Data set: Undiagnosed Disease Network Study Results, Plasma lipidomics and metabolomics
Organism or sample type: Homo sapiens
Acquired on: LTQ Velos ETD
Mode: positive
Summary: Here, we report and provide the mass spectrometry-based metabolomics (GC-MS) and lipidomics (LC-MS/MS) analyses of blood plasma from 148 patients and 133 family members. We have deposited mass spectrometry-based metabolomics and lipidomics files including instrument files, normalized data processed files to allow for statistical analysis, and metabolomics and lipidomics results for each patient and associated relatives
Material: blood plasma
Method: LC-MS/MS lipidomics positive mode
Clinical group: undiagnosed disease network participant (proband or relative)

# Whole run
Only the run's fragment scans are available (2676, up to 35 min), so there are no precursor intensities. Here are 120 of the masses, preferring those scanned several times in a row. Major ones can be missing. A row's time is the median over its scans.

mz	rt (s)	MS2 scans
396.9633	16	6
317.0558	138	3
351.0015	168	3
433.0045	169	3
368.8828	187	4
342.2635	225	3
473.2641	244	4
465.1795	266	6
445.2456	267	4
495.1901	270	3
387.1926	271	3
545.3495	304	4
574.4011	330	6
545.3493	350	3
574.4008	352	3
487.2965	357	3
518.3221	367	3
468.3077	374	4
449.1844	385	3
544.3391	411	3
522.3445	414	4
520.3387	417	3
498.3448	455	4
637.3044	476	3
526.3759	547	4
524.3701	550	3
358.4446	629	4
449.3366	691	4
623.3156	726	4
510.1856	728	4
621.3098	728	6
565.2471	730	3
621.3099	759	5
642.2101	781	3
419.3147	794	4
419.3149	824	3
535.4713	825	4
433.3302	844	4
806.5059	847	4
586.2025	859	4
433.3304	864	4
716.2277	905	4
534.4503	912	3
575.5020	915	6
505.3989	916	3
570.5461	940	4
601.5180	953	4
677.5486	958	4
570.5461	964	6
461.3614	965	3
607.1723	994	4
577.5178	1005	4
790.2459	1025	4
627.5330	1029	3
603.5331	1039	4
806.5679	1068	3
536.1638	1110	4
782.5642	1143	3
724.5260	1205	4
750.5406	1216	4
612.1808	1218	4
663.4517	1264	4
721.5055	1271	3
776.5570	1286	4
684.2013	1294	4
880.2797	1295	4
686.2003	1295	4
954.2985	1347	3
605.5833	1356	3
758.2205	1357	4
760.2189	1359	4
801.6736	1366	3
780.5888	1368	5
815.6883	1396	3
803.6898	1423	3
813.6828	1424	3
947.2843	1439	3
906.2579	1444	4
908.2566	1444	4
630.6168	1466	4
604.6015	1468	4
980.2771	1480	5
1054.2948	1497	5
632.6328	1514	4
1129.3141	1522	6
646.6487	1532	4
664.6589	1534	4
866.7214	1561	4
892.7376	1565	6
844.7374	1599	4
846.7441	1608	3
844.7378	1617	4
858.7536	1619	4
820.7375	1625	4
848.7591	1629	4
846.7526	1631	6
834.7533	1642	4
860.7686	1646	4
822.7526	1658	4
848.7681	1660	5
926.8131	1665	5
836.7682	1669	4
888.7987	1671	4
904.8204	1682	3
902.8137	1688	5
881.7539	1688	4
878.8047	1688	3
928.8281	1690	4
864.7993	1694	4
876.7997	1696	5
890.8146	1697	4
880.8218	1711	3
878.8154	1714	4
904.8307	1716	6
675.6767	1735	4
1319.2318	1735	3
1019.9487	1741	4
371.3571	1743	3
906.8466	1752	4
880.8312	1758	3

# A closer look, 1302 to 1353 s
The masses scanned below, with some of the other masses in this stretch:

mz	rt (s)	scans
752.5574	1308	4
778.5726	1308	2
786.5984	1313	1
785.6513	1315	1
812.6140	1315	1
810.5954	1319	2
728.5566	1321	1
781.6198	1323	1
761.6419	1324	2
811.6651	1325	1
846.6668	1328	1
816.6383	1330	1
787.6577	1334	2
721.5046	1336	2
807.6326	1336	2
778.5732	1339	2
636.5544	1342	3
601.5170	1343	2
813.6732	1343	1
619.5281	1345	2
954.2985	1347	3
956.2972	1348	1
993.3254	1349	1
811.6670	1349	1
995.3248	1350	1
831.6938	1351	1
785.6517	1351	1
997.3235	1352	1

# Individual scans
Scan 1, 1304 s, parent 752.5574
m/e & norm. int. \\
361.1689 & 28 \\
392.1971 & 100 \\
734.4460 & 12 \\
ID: Ion formula probably C43H79NO7P+. This ion alone may not settle the call.
Fragment ions:
392.1971 C21H31NO4P+

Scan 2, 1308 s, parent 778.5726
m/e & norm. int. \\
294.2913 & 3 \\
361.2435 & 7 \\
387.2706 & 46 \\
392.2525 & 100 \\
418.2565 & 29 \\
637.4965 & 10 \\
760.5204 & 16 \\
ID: Ion formula C45H81NO7P+; adduct and structure open. A better scan would help confirm this.

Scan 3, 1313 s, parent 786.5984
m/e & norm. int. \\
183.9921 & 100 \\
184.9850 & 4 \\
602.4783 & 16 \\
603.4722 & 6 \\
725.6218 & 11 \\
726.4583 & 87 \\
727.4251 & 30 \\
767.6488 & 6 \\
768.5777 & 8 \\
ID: Ion formula probably C44H85NO8P+.

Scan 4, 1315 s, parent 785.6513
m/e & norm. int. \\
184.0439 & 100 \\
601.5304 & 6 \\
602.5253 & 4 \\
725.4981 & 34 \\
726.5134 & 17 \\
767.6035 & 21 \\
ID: Likely the lipid SM 40:2;O2 (C45H89N2O6P, [M+H]+).
Fragment ions:
602.5253 C35H73NO4P+ loss of C10H17NO2
601.5304 C36H74O4P+ loss of C9H16N2O2

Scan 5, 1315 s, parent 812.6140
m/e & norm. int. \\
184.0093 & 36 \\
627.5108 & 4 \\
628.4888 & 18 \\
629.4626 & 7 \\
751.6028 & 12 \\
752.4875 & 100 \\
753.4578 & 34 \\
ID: Ion formula probably C46H87NO8P+. Much of the strong signal is not assigned to this ion.

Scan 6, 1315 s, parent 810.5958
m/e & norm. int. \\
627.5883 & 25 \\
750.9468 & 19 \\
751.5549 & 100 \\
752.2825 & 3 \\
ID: Ion formula C44H86NNaO8P+; adduct and structure open. A better scan would help confirm this.

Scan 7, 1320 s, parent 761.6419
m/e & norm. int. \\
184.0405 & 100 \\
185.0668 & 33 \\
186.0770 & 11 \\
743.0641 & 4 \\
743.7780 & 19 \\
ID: Ion formula probably C43H88N2O6P+. What was isolated is the M+2 isotope of that ion.

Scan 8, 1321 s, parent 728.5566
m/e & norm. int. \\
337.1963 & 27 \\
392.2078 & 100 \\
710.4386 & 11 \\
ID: Ion formula probably C41H79NO7P+.

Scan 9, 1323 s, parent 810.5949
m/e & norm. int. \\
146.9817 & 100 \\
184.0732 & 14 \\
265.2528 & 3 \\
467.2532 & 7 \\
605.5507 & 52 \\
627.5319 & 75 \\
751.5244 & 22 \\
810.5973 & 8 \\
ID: Ion formula probably C44H86NNaO8P+. A better scan would help confirm this.
Fragment ions:
810.5973 precursor
751.5244 C41H77NaO8P+ loss of C3H9N
627.5319 C39H72NaO4+ loss of C5H14NO4P
605.5507 C39H73O4+
467.2532 C23H41NaO6P+
146.9817 C2H5NaO4P+

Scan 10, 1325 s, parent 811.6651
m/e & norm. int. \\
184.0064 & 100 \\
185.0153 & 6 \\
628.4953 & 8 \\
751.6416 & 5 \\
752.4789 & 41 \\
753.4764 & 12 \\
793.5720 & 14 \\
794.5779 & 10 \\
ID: Likely the lipid SM 42:3;O2 (C47H91N2O6P, [M+H]+). A better scan would help confirm this.

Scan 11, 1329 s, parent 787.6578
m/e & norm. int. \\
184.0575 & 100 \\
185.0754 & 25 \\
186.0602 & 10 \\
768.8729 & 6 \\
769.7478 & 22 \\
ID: Ion formula probably C45H90N2O6P+. What was isolated is the M+2 isotope of that ion.

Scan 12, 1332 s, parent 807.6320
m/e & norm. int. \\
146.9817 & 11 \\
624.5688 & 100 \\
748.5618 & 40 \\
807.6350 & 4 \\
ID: A weak lead: SM 40:2;O2, C45H89N2O6P, [M+Na]+.
Fragment ions:
807.6350 precursor
748.5618 C42H80NNaO6P+ loss of C3H9N
146.9817 C2H5NaO4P+

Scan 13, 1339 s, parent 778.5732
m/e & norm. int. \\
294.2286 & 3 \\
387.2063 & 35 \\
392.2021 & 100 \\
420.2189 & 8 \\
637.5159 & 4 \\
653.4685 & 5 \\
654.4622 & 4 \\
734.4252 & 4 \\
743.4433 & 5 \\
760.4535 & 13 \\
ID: Ion formula C45H81NO7P+; adduct and structure open. A better scan would help confirm this.

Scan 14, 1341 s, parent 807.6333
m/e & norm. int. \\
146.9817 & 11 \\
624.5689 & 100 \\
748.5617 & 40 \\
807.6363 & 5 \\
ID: A weak lead: SM 40:2;O2, C45H89N2O6P, [M+Na]+.
Fragment ions:
807.6363 precursor
748.5617 C42H80NNaO6P+ loss of C3H9N
146.9817 C2H5NaO4P+

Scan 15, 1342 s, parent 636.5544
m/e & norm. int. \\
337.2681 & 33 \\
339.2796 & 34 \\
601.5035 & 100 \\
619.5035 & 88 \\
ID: Ion formula C39H74NO5+; adduct and structure open. A better scan would help confirm this.

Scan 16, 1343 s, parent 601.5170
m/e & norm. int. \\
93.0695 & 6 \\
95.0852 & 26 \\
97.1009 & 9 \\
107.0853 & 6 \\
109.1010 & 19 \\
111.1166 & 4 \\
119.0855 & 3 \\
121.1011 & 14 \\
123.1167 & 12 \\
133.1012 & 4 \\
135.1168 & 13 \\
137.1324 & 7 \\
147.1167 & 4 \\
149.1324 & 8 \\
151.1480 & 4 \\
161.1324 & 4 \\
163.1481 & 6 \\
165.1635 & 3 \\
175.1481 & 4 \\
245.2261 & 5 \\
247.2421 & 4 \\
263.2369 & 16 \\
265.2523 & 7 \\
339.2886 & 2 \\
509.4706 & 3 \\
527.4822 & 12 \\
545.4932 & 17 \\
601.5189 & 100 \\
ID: Ion formula probably C39H69O4+.
Fragment ions:
601.5189 precursor
545.4932 C36H65O3+ loss of C3H4O
527.4822 C36H63O2+ loss of C3H6O2
509.4706 C36H61O+ loss of C3H8O3
339.2886 C21H39O3+
265.2523 C18H33O+
263.2369 C18H31O+
247.2421 C18H31+
245.2261 C18H29+
175.1481 C13H19+
165.1635 C12H21+
163.1481 C12H19+
161.1324 C12H17+
151.1480 C11H19+
149.1324 C11H17+
147.1167 C11H15+
137.1324 C10H17+
135.1168 C10H15+
133.1012 C10H13+
123.1167 C9H15+
121.1011 C9H13+
119.0855 C9H11+
111.1166 C8H15+
109.1010 C8H13+
107.0853 C8H11+
97.1009 C7H13+
95.0852 C7H11+
93.0695 C7H9+

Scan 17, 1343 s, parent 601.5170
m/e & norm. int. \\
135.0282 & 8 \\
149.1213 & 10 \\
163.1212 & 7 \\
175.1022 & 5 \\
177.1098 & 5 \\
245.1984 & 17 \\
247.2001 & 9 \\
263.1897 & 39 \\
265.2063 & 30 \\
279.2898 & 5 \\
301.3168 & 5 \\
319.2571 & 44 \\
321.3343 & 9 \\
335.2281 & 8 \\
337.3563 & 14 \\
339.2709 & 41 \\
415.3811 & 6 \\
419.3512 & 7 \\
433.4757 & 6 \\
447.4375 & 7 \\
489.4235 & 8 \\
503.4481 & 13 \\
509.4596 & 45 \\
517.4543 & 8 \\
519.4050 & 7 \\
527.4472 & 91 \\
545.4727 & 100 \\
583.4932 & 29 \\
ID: Ion formula probably C39H69O4+. A better scan would help confirm this.

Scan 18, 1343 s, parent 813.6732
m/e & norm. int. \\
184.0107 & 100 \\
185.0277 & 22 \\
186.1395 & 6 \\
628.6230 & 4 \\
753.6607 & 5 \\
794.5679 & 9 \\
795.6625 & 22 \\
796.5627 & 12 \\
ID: Ion formula probably C47H92N2O6P+. What was isolated is the M+2 isotope of that ion.

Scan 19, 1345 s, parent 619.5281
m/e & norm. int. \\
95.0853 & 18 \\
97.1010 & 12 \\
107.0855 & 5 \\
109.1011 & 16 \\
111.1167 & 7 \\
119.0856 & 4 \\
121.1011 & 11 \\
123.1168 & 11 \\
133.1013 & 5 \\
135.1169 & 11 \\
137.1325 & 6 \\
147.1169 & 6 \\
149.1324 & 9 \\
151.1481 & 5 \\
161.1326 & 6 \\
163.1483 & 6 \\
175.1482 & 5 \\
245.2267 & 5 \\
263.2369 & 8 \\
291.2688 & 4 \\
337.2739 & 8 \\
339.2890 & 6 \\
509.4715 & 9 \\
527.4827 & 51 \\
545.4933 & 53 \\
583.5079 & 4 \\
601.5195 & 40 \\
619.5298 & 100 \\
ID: Ion formula probably C39H71O5+.
Fragment ions:
619.5298 precursor
601.5195 C39H69O4+ loss of H2O
583.5079 C39H67O3+ loss of 2 H2O
545.4933 C36H65O3+ loss of C3H6O2
527.4827 C36H63O2+ loss of C3H8O3
509.4715 C36H61O+
339.2890 C21H39O3+
337.2739 C21H37O3+
291.2688 C20H35O+
263.2369 C18H31O+
245.2267 C18H29+
175.1482 C13H19+
163.1483 C12H19+
161.1326 C12H17+
151.1481 C11H19+
149.1324 C11H17+
147.1169 C11H15+
137.1325 C10H17+
135.1169 C10H15+
133.1013 C10H13+
123.1168 C9H15+
121.1011 C9H13+
119.0856 C9H11+
111.1167 C8H15+
109.1011 C8H13+
107.0855 C8H11+
97.1010 C7H13+
95.0853 C7H11+

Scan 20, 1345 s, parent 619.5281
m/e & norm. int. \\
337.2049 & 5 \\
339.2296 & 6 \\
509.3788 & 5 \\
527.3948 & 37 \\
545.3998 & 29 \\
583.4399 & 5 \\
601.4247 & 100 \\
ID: Ion formula C39H71O5+; adduct and structure open. A better scan would help confirm this. Much of the strong signal is not assigned to this ion.

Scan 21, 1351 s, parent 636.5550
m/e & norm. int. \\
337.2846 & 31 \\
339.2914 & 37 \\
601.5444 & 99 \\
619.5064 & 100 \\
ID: Ion formula C39H74NO5+; adduct and structure open. Likely class: Glycerolipids. A better scan would help confirm this.
Fragment ions:
601.5444 C39H71NO3+•
339.2914 C24H37N+•

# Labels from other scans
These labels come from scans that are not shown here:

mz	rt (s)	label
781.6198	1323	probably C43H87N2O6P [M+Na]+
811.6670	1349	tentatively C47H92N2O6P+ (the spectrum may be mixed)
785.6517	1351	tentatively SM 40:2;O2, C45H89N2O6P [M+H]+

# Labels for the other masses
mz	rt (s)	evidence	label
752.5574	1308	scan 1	tentatively C43H79NO7P+
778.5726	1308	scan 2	probably C45H81NO7P+
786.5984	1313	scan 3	tentatively C44H85NO8P+
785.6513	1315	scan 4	likely SM 40:2;O2, C45H89N2O6P [M+H]+
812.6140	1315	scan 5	tentatively C46H87NO8P+ (the spectrum may be mixed)
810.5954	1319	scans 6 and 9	probably C44H86NNaO8P+
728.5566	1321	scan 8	tentatively C41H79NO7P+
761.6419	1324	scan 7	perhaps an isotope peak of C43H88N2O6P+
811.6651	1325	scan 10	likely SM 42:3;O2, C47H91N2O6P [M+H]+
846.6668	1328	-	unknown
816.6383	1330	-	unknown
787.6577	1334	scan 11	perhaps an isotope peak of C45H90N2O6P+
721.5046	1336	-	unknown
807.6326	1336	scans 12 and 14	tentatively SM 40:2;O2, C45H89N2O6P [M+Na]+
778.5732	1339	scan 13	probably C45H81NO7P+
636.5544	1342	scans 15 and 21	probably C39H74NO5+
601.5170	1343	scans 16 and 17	tentatively C39H69O4+
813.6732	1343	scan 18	perhaps an isotope peak of C47H92N2O6P+
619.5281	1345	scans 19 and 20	tentatively C39H71O5+
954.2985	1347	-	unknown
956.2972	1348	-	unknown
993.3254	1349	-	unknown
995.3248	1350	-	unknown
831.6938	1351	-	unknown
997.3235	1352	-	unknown